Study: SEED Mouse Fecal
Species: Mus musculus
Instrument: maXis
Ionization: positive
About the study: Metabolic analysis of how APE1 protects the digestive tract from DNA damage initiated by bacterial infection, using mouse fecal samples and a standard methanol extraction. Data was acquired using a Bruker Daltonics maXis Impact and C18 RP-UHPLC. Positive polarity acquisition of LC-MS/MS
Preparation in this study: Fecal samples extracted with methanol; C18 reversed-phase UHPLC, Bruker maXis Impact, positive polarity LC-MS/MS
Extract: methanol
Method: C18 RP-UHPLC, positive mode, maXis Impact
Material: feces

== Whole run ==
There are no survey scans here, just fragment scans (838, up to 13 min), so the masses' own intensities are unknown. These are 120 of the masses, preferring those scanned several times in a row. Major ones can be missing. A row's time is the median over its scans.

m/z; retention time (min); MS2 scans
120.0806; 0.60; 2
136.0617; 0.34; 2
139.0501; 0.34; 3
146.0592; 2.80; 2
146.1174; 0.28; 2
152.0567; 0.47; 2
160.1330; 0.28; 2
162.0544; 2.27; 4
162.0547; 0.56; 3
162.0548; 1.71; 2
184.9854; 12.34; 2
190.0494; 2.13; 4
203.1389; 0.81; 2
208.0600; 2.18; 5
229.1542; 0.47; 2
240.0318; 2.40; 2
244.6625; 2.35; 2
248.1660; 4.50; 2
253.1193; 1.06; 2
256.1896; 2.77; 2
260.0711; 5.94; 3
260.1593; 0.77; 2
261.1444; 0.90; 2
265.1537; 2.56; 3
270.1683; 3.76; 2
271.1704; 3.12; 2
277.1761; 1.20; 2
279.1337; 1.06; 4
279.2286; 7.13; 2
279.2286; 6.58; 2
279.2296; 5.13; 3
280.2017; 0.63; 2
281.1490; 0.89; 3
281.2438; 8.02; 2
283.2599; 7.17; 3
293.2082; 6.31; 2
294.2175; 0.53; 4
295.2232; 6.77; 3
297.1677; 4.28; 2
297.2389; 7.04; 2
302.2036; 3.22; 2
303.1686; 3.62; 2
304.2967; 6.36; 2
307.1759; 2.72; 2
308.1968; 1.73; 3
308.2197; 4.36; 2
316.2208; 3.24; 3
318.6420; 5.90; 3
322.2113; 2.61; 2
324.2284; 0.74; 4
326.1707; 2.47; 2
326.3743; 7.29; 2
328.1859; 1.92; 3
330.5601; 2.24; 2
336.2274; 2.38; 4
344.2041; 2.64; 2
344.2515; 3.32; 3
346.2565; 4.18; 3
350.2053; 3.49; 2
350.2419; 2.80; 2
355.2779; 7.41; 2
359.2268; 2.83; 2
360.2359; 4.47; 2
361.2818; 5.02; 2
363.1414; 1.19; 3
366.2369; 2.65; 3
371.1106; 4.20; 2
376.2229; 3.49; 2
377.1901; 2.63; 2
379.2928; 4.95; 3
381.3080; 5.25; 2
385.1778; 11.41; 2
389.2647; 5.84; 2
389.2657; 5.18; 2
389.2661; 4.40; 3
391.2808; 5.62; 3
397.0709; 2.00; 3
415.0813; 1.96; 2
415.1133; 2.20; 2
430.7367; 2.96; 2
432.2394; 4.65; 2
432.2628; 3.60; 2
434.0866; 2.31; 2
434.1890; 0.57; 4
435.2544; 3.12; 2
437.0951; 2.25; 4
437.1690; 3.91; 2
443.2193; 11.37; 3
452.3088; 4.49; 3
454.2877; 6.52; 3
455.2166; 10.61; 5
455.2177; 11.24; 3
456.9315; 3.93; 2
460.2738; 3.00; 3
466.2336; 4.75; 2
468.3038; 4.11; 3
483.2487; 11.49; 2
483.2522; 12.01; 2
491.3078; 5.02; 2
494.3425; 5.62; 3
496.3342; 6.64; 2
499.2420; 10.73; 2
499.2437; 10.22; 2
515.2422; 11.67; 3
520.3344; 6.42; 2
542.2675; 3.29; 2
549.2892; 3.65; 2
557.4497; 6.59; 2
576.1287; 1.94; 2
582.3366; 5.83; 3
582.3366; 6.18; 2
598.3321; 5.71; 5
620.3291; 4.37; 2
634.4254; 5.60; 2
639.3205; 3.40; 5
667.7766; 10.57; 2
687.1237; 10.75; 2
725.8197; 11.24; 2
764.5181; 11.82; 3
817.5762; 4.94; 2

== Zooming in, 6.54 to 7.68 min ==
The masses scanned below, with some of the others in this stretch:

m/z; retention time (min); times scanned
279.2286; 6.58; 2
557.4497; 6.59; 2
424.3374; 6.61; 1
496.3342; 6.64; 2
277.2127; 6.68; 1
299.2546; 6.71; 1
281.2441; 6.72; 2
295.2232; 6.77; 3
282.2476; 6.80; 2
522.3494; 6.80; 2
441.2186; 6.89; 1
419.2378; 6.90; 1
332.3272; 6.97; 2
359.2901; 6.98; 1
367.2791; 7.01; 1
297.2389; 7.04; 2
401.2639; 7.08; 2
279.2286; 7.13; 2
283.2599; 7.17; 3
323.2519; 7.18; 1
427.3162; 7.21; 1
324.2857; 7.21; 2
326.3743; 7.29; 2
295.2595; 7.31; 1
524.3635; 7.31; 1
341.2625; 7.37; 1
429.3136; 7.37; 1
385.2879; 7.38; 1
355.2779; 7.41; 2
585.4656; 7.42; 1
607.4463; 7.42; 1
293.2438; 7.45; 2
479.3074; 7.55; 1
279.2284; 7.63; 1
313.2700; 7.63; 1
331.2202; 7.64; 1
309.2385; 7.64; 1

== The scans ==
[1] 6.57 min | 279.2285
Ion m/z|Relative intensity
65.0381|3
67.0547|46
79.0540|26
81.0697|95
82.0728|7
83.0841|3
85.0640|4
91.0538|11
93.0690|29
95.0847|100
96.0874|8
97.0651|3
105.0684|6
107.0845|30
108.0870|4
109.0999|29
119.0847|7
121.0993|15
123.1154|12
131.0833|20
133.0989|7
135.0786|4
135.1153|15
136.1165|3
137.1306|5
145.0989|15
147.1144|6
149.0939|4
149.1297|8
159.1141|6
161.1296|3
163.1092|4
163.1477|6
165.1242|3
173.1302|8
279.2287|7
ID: Ion formula C18H31O2+; adduct and structure open. A better scan would help confirm this. Confidence 0.98.
Annotated peaks:
- m/z 279.2287 C18H31O2+ precursor
- m/z 163.1477 C12H19+
- m/z 163.1092 C11H15O+
- m/z 149.1297 C11H17+
- m/z 149.0939 C10H13O+
- m/z 147.1144 C11H15+
- m/z 145.0989 C11H13+
- m/z 137.1306 C10H17+
- m/z 135.1153 C10H15+
- m/z 135.0786 C9H11O+
- m/z 133.0989 C10H13+
- m/z 131.0833 C10H11+
- m/z 123.1154 C9H15+
- m/z 121.0993 C9H13+
- m/z 119.0847 C9H11+
- m/z 109.0999 C8H13+
- m/z 107.0845 C8H11+
- m/z 105.0684 C8H9+
- m/z 95.0847 C7H11+
- m/z 93.0690 C7H9+
- m/z 91.0538 C7H7+
- m/z 85.0640 C5H9O+
- m/z 81.0697 C6H9+
- m/z 79.0540 C6H7+
- m/z 67.0547 C5H7+

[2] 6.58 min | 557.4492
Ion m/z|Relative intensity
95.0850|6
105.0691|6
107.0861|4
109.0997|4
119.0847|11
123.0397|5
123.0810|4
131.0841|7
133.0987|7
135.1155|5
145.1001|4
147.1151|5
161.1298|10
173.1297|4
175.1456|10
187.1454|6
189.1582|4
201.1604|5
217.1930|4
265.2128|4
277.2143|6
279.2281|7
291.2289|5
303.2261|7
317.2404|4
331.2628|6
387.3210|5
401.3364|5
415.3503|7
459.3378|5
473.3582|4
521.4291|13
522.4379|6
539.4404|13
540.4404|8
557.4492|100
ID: Best ion formula, uncertain: C36H61O4+. A better scan would help confirm this. Confidence 0.88.
Annotated peaks:
- m/z 557.4492 C36H61O4+ precursor
- m/z 539.4404 C36H59O3+ loss of H2O
- m/z 521.4291 C36H57O2+ loss of 2 H2O
- m/z 473.3582 C30H49O4+ loss of C6H12
- m/z 415.3503 C28H47O2+
- m/z 401.3364 C27H45O2+
- m/z 387.3210 C26H43O2+
- m/z 331.2628 C22H35O2+
- m/z 291.2289 C19H31O2+
- m/z 279.2281 C18H31O2+
- m/z 277.2143 C18H29O2+
- m/z 265.2128 C17H29O2+
- m/z 217.1930 C16H25+
- m/z 201.1604 C15H21+
- m/z 187.1454 C14H19+
- m/z 175.1456 C13H19+
- m/z 173.1297 C13H17+
- m/z 161.1298 C12H17+
- m/z 147.1151 C11H15+
- m/z 145.1001 C11H13+
- m/z 135.1155 C10H15+
- m/z 133.0987 C10H13+
- m/z 131.0841 C10H11+
- m/z 123.0810 C8H11O+
- m/z 119.0847 C9H11+
- m/z 109.0997 C8H13+
- m/z 107.0861 C8H11+
- m/z 105.0691 C8H9+
- m/z 95.0850 C7H11+

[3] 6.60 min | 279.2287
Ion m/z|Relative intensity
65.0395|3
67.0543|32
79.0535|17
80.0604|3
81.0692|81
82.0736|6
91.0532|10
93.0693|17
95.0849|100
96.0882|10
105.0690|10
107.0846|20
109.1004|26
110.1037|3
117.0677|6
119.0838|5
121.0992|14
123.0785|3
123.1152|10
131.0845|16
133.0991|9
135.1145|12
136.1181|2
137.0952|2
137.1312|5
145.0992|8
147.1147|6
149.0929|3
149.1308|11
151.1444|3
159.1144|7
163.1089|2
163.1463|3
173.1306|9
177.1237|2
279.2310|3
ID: Ion formula C18H31O2+; adduct and structure open. Confidence 1.00.
Annotated peaks:
- m/z 279.2310 C18H31O2+ precursor
- m/z 149.1308 C11H17+
- m/z 147.1147 C11H15+
- m/z 145.0992 C11H13+
- m/z 137.1312 C10H17+
- m/z 135.1145 C10H15+
- m/z 133.0991 C10H13+
- m/z 131.0845 C10H11+
- m/z 123.1152 C9H15+
- m/z 121.0992 C9H13+
- m/z 119.0838 C9H11+
- m/z 117.0677 C9H9+
- m/z 109.1004 C8H13+
- m/z 107.0846 C8H11+
- m/z 105.0690 C8H9+
- m/z 95.0849 C7H11+
- m/z 93.0693 C7H9+
- m/z 91.0532 C7H7+
- m/z 81.0692 C6H9+
- m/z 79.0535 C6H7+
- m/z 67.0543 C5H7+

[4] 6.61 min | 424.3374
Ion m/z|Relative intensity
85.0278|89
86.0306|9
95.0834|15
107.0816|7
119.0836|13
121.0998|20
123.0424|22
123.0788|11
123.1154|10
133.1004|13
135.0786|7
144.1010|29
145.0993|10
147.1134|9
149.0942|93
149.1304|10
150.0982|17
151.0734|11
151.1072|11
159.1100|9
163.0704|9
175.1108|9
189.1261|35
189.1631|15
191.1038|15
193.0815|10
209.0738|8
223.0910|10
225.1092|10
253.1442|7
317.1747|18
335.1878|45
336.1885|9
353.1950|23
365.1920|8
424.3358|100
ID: Ion formula C25H46NO4+; adduct and structure open. A better scan would help confirm this. Confidence 0.90.
Annotated peaks:
- m/z 424.3358 C25H46NO4+ precursor
- m/z 253.1442 C14H21O4+
- m/z 225.1092 C12H17O4+
- m/z 191.1038 C12H15O2+
- m/z 189.1631 C14H21+
- m/z 189.1261 C13H17O+
- m/z 175.1108 C12H15O+
- m/z 151.0734 C9H11O2+
- m/z 149.1304 C11H17+
- m/z 149.0942 C10H13O+
- m/z 145.0993 C11H13+
- m/z 144.1010 C7H14NO2+
- m/z 135.0786 C9H11O+
- m/z 133.1004 C10H13+
- m/z 123.1154 C9H15+
- m/z 123.0788 C8H11O+
- m/z 123.0424 C7H7O2+
- m/z 121.0998 C9H13+
- m/z 119.0836 C9H11+
- m/z 95.0834 C7H11+
- m/z 85.0278 C4H5O2+

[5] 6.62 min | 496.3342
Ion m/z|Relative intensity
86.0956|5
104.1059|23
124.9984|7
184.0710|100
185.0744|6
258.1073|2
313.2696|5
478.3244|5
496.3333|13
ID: [M+H]+ of LPC 16:0, C24H50NO7P (rule-based lipid annotation). The spectrum gives chain length, not branching or attachment site.
Annotated peaks:
- m/z 496.3333 C24H51NO7P+ precursor
- m/z 478.3244 C24H49NO6P+ loss of H2O
- m/z 313.2696 C19H37O3+
- m/z 184.0710 C5H15NO4P+
- m/z 124.9984 C2H6O4P+
- m/z 104.1059 C5H14NO+
- m/z 86.0956 C5H12N+

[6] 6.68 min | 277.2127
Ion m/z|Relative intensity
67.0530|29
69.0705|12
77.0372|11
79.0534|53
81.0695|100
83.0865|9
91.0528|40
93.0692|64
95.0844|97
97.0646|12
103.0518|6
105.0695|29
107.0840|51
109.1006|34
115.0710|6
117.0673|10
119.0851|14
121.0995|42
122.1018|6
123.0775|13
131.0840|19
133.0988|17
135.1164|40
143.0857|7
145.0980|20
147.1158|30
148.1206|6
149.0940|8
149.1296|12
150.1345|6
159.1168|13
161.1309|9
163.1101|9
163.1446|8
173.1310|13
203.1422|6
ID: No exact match. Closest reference: FA 17:2;O ([M+H-H2O]+ 265.2162), shifted by +12.0000 (+C). Ion formula C18H29O2+. The formula is firmer than the structure.
Annotated peaks:
- m/z 203.1422 C14H19O+ loss of C4H10O
- m/z 173.1310 C13H17+
- m/z 163.1101 C11H15O+
- m/z 161.1309 C12H17+
- m/z 159.1168 C12H15+
- m/z 149.0940 C10H13O+
- m/z 147.1158 C11H15+
- m/z 143.0857 C11H11+
- m/z 135.1164 C10H15+
- m/z 133.0988 C10H13+
- m/z 131.0840 C10H11+
- m/z 121.0995 C9H13+
- m/z 119.0851 C9H11+
- m/z 109.1006 C8H13+
- m/z 107.0840 C8H11+
- m/z 105.0695 C8H9+
- m/z 103.0518 C8H7+
- m/z 97.0646 C6H9O+
- m/z 95.0844 C7H11+
- m/z 93.0692 C7H9+
- m/z 91.0528 C7H7+
- m/z 83.0865 C6H11+
- m/z 81.0695 C6H9+
- m/z 79.0534 C6H7+
- m/z 69.0705 C5H9+
- m/z 67.0530 C5H7+

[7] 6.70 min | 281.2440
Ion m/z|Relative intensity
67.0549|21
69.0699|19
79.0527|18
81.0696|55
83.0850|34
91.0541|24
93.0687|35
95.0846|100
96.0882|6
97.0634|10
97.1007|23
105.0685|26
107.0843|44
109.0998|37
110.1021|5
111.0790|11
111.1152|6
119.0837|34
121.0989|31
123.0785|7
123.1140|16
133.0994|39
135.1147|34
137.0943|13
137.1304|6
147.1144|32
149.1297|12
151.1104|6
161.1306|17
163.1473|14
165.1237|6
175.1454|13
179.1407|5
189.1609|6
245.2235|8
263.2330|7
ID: Tentatively the lipid FA 18:1;O (C18H34O3, [M+H-H2O]+). Confidence 0.56.
Annotated peaks:
- m/z 263.2330 C18H31O+ loss of H2O
- m/z 245.2235 C18H29+ loss of 2 H2O
- m/z 179.1407 C12H19O+
- m/z 163.1473 C12H19+
- m/z 151.1104 C10H15O+
- m/z 147.1144 C11H15+
- m/z 137.1304 C10H17+
- m/z 137.0943 C9H13O+
- m/z 135.1147 C10H15+
- m/z 133.0994 C10H13+
- m/z 123.0785 C8H11O+
- m/z 121.0989 C9H13+
- m/z 119.0837 C9H11+
- m/z 111.1152 C8H15+
- m/z 111.0790 C7H11O+
- m/z 109.0998 C8H13+
- m/z 107.0843 C8H11+
- m/z 105.0685 C8H9+
- m/z 97.1007 C7H13+
- m/z 97.0634 C6H9O+
- m/z 95.0846 C7H11+
- m/z 93.0687 C7H9+
- m/z 91.0541 C7H7+
- m/z 83.0850 C6H11+
- m/z 81.0696 C6H9+
- m/z 79.0527 C6H7+
- m/z 69.0699 C5H9+
- m/z 67.0549 C5H7+

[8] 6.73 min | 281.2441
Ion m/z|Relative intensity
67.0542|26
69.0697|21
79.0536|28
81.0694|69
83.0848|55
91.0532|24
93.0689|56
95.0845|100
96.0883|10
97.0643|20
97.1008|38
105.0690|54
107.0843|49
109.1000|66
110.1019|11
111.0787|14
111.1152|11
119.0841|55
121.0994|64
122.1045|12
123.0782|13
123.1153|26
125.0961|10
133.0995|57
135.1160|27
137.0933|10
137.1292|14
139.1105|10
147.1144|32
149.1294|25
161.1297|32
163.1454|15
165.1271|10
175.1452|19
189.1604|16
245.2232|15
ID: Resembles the [M+H]+ spectrum of FA 20:2 (m/z 309.2788); the precursor differs by -C2H4. Ion C18H33O2+, neutral C18H32O2. Most simply C2H4 fewer (chain two carbons shorter), position undetermined. The formula is firmer than the structure.
Annotated peaks:
- m/z 245.2232 C18H29+ loss of 2 H2O
- m/z 163.1454 C12H19+
- m/z 147.1144 C11H15+
- m/z 135.1160 C10H15+
- m/z 133.0995 C10H13+
- m/z 123.1153 C9H15+
- m/z 123.0782 C8H11O+
- m/z 121.0994 C9H13+
- m/z 119.0841 C9H11+
- m/z 111.1152 C8H15+
- m/z 111.0787 C7H11O+
- m/z 109.1000 C8H13+
- m/z 107.0843 C8H11+
- m/z 105.0690 C8H9+
- m/z 97.1008 C7H13+
- m/z 97.0643 C6H9O+
- m/z 95.0845 C7H11+
- m/z 93.0689 C7H9+
- m/z 91.0532 C7H7+
- m/z 83.0848 C6H11+
- m/z 81.0694 C6H9+
- m/z 79.0536 C6H7+
- m/z 69.0697 C5H9+
- m/z 67.0542 C5H7+

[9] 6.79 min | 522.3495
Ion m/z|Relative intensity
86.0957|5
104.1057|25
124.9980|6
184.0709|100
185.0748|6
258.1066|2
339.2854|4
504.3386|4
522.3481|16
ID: Fragments are those of a lysophosphatidylcholine. Mass fits LPC 18:1, C26H52NO7P, as [M+H]+. Double-bond position and branching are not determined.
Annotated peaks:
- m/z 522.3481 C26H53NO7P+ precursor
- m/z 504.3386 C26H51NO6P+ loss of H2O
- m/z 184.0709 C5H15NO4P+
- m/z 124.9980 C2H6O4P+
- m/z 104.1057 C5H14NO+
- m/z 86.0957 C5H12N+

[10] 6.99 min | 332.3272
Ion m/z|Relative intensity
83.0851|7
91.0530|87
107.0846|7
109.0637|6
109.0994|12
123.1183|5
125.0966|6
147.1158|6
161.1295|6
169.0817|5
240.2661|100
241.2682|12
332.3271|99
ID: [M]+ of C23H42N: Benzyl-dimethyl-tetradecylammonium, CCCCCCCCCCCCCC[N+](C)(C)Cc1ccccc1, or an isomer much like it. Confidence 0.94. Class: Benzene and substituted derivatives.
Annotated peaks:
- m/z 332.3271 C23H42N+ precursor
- m/z 240.2661 C16H34N+ loss of C7H8
- m/z 147.1158 C11H15+
- m/z 109.0994 C8H13+
- m/z 107.0846 C8H11+
- m/z 91.0530 C7H7+
- m/z 83.0851 C6H11+

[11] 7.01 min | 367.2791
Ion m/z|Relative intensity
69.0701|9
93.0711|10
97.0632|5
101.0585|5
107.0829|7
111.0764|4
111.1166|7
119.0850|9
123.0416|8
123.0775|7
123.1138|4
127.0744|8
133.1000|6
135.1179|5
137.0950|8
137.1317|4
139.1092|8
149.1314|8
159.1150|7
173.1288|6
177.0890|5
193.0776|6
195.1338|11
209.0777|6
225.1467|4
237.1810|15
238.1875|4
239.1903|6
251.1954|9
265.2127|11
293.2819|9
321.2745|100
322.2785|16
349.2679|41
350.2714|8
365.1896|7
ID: Ion C22H39O4+, likely [M+H]+ of C22H38O4; structure open. Confidence 0.91.
Annotated peaks:
- m/z 349.2679 C22H37O3+ loss of H2O
- m/z 321.2745 C21H37O2+ loss of CH2O2
- m/z 293.2819 C20H37O+ loss of C2H2O3
- m/z 265.2127 C17H29O2+
- m/z 237.1810 C15H25O2+
- m/z 225.1467 C13H21O3+
- m/z 177.0890 C11H13O2+
- m/z 159.1150 C12H15+
- m/z 149.1314 C11H17+
- m/z 139.1092 C9H15O+
- m/z 137.1317 C10H17+
- m/z 137.0950 C9H13O+
- m/z 135.1179 C10H15+
- m/z 133.1000 C10H13+
- m/z 127.0744 C7H11O2+
- m/z 123.0416 C7H7O2+
- m/z 119.0850 C9H11+
- m/z 111.1166 C8H15+
- m/z 101.0585 C5H9O2+
- m/z 97.0632 C6H9O+
- m/z 93.0711 C7H9+
- m/z 69.0701 C5H9+

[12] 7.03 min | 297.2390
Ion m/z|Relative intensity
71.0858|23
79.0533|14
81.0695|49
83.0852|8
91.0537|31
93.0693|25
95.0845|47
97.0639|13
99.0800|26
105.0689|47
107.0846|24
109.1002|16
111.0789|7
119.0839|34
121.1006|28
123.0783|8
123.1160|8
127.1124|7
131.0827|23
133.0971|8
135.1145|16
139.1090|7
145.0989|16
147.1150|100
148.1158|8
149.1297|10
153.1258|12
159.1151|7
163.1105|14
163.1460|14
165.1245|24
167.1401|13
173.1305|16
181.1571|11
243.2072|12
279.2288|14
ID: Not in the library, but it fragments like FA 18:3;O offset by +2.0157 = +H2. That gives C18H32O3 ([M+H]+). Treat the relationship as a lead only.
Annotated peaks:
- m/z 279.2288 C18H31O2+ loss of H2O
- m/z 181.1571 C12H21O+
- m/z 167.1401 C11H19O+
- m/z 165.1245 C11H17O+
- m/z 163.1460 C12H19+
- m/z 163.1105 C11H15O+
- m/z 159.1151 C12H15+
- m/z 153.1258 C10H17O+
- m/z 147.1150 C11H15+
- m/z 145.0989 C11H13+
- m/z 135.1145 C10H15+
- m/z 127.1124 C8H15O+
- m/z 123.1160 C9H15+
- m/z 123.0783 C8H11O+
- m/z 121.1006 C9H13+
- m/z 119.0839 C9H11+
- m/z 109.1002 C8H13+
- m/z 107.0846 C8H11+
- m/z 105.0689 C8H9+
- m/z 99.0800 C6H11O+
- m/z 97.0639 C6H9O+
- m/z 95.0845 C7H11+
- m/z 93.0693 C7H9+
- m/z 91.0537 C7H7+
- m/z 83.0852 C6H11+
- m/z 81.0695 C6H9+
- m/z 79.0533 C6H7+
- m/z 71.0858 C5H11+

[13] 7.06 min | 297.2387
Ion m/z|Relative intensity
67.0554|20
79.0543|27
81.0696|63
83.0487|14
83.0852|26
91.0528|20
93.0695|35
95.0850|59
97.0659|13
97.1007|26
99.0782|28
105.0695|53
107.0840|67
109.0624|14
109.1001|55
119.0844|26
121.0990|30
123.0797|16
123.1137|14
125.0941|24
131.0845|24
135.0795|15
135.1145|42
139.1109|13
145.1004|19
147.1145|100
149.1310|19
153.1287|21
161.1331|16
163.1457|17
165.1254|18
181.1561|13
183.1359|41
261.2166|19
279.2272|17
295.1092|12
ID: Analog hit: FA 18:3;O | [M+H]+ | delta +2.0157 | +H2. So [M+H]+ of C18H32O3. The link is tentative.
Annotated peaks:
- m/z 279.2272 C18H31O2+ loss of H2O
- m/z 181.1561 C12H21O+
- m/z 165.1254 C11H17O+
- m/z 163.1457 C12H19+
- m/z 161.1331 C12H17+
- m/z 149.1310 C11H17+
- m/z 147.1145 C11H15+
- m/z 135.1145 C10H15+
- m/z 135.0795 C9H11O+
- m/z 131.0845 C10H11+
- m/z 125.0941 C8H13O+
- m/z 123.0797 C8H11O+
- m/z 121.0990 C9H13+
- m/z 119.0844 C9H11+
- m/z 109.1001 C8H13+
- m/z 109.0624 C7H9O+
- m/z 107.0840 C8H11+
- m/z 105.0695 C8H9+
- m/z 99.0782 C6H11O+
- m/z 97.1007 C7H13+
- m/z 97.0659 C6H9O+
- m/z 95.0850 C7H11+
- m/z 93.0695 C7H9+
- m/z 91.0528 C7H7+
- m/z 83.0852 C6H11+
- m/z 83.0487 C5H7O+
- m/z 81.0696 C6H9+
- m/z 79.0543 C6H7+
- m/z 67.0554 C5H7+

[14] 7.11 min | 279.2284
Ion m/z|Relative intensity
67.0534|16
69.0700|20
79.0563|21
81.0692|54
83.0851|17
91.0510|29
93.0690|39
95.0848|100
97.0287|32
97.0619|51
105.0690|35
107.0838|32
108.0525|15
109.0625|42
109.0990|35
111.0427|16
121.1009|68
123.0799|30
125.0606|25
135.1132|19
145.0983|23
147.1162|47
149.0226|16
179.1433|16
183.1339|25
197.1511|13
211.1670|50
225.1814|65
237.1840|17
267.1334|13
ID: Ion formula C18H31O2+; adduct and structure open. Confidence 1.00.
Annotated peaks:
- m/z 237.1840 C15H25O2+ loss of C3H6
- m/z 225.1814 C14H25O2+ loss of C4H6
- m/z 211.1670 C13H23O2+ loss of C5H8
- m/z 197.1511 C12H21O2+ loss of C6H10
- m/z 179.1433 C12H19O+
- m/z 147.1162 C11H15+
- m/z 125.0606 C7H9O2+
- m/z 123.0799 C8H11O+
- m/z 121.1009 C9H13+
- m/z 111.0427 C6H7O2+
- m/z 109.0990 C8H13+
- m/z 109.0625 C7H9O+
- m/z 107.0838 C8H11+
- m/z 105.0690 C8H9+
- m/z 97.0287 C5H5O2+
- m/z 95.0848 C7H11+
- m/z 93.0690 C7H9+
- m/z 83.0851 C6H11+
- m/z 81.0692 C6H9+
- m/z 69.0700 C5H9+
- m/z 67.0534 C5H7+

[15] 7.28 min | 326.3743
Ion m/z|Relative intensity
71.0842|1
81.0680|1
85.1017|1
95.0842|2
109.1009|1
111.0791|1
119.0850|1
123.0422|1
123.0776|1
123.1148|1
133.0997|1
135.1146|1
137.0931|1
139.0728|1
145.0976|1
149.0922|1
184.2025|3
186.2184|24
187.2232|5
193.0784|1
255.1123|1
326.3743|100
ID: [M]+ of C22H48N: Didecyl-dimethylammonium, CCCCCCCCCC[N+](C)(C)CCCCCCCCCC, or an isomer much like it. Confidence 0.92. Class: Organonitrogen compounds.
Annotated peaks:
- m/z 326.3743 C22H48N+ precursor
- m/z 186.2184 C12H28N+

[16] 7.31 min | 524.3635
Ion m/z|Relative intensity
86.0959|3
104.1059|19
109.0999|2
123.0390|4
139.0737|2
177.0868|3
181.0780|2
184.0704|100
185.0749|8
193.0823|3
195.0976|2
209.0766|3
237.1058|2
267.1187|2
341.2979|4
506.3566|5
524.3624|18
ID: Ion formula C26H55NO7P+; adduct and structure open. Confidence 1.00.
Annotated peaks:
- m/z 524.3624 C26H55NO7P+ precursor
- m/z 506.3566 C26H53NO6P+ loss of H2O
- m/z 184.0704 C5H15NO4P+
- m/z 104.1059 C5H14NO+

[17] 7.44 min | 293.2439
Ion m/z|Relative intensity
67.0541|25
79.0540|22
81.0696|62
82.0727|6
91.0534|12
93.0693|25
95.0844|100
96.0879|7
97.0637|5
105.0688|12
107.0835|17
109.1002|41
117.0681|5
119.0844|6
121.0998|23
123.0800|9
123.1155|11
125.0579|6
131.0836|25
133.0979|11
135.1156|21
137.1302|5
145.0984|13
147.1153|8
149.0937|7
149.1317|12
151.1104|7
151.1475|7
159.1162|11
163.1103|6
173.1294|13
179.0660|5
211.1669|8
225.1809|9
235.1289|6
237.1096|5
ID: Ion C19H33O2+, likely [M+H]+ of C19H32O2; structure open. Confidence 0.90. Class: Fatty Acyls.
Annotated peaks:
- m/z 211.1669 C13H23O2+ loss of C6H10
- m/z 163.1103 C11H15O+
- m/z 159.1162 C12H15+
- m/z 151.1475 C11H19+
- m/z 151.1104 C10H15O+
- m/z 149.1317 C11H17+
- m/z 149.0937 C10H13O+
- m/z 147.1153 C11H15+
- m/z 137.1302 C10H17+
- m/z 135.1156 C10H15+
- m/z 131.0836 C10H11+
- m/z 125.0579 C7H9O2+
- m/z 123.1155 C9H15+
- m/z 123.0800 C8H11O+
- m/z 121.0998 C9H13+
- m/z 119.0844 C9H11+
- m/z 117.0681 C9H9+
- m/z 109.1002 C8H13+
- m/z 107.0835 C8H11+
- m/z 105.0688 C8H9+
- m/z 97.0637 C6H9O+
- m/z 95.0844 C7H11+
- m/z 93.0693 C7H9+
- m/z 91.0534 C7H7+
- m/z 81.0696 C6H9+
- m/z 79.0540 C6H7+
- m/z 67.0541 C5H7+

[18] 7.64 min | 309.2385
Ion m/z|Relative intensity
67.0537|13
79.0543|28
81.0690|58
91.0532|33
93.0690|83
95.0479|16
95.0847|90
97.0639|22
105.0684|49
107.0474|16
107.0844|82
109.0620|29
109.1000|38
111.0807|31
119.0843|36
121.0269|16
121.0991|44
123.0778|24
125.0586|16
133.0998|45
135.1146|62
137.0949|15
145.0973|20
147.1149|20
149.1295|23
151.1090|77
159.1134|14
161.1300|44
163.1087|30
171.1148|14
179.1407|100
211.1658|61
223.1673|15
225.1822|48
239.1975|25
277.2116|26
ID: Ion formula C19H33O3+; adduct and structure open. Confidence 1.00.
Annotated peaks:
- m/z 277.2116 C18H29O2+ loss of CH4O
- m/z 239.1975 C15H27O2+ loss of C4H6O
- m/z 225.1822 C14H25O2+ loss of C5H8O
- m/z 223.1673 C14H23O2+ loss of C5H10O
- m/z 211.1658 C13H23O2+ loss of C6H10O
- m/z 179.1407 C12H19O+
- m/z 161.1300 C12H17+
- m/z 151.1090 C10H15O+
- m/z 147.1149 C11H15+
- m/z 137.0949 C9H13O+
- m/z 135.1146 C10H15+
- m/z 133.0998 C10H13+
- m/z 125.0586 C7H9O2+
- m/z 123.0778 C8H11O+
- m/z 121.0991 C9H13+
- m/z 121.0269 C7H5O2+
- m/z 119.0843 C9H11+
- m/z 111.0807 C7H11O+
- m/z 109.1000 C8H13+
- m/z 107.0844 C8H11+
- m/z 107.0474 C7H7O+
- m/z 105.0684 C8H9+
- m/z 97.0639 C6H9O+
- m/z 95.0847 C7H11+
- m/z 95.0479 C6H7O+
- m/z 93.0690 C7H9+
- m/z 91.0532 C7H7+
- m/z 81.0690 C6H9+
- m/z 79.0543 C6H7+
- m/z 67.0537 C5H7+

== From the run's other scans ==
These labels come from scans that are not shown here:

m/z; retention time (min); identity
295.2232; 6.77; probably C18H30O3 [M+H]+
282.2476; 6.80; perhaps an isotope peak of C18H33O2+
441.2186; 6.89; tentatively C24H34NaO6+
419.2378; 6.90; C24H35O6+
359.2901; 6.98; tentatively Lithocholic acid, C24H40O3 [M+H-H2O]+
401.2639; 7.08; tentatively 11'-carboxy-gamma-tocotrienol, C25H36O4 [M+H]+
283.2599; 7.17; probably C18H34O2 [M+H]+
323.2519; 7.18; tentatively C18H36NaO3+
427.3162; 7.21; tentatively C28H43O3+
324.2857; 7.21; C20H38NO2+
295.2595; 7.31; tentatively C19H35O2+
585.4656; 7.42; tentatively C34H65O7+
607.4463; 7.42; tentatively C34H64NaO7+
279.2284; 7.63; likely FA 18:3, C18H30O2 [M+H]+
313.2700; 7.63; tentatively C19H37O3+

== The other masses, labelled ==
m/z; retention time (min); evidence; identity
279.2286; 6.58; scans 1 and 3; probably C18H31O2+
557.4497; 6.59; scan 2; tentatively C36H61O4+
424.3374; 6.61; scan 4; probably C25H46NO4+
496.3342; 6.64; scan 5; LPC 16:0, C24H50NO7P [M+H]+
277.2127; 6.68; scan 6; C18H29O2+
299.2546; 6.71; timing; probably [M+H]+ of the molecule that gives 281.2441 (tentatively FA 18:1;O)
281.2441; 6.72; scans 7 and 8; tentatively FA 18:1;O, C18H34O3 [M+H-H2O]+
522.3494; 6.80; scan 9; LPC 18:1, C26H52NO7P [M+H]+
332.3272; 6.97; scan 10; Benzyl-dimethyl-tetradecylammonium or an isomer, C23H42N [M]+, usually a lab contaminant
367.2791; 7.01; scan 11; probably C22H38O4 [M+H]+
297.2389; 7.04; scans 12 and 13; probably C18H32O3 [M+H]+
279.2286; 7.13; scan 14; C18H31O2+
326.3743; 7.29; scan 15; Didecyl-dimethylammonium or an isomer, C22H48N [M]+, usually a lab contaminant
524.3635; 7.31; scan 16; C26H55NO7P+
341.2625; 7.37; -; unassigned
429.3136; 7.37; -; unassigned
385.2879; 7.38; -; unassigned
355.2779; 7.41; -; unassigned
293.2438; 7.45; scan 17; probably C19H32O2 [M+H]+
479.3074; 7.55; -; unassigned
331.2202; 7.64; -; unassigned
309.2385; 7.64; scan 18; C19H33O3+

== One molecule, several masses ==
- At 6.72 min, 2 masses probably come from one molecule, tentatively FA 18:1;O (C18H34O3): 281.2441 [M+H-H2O]+ and 299.2546 [M+H]+.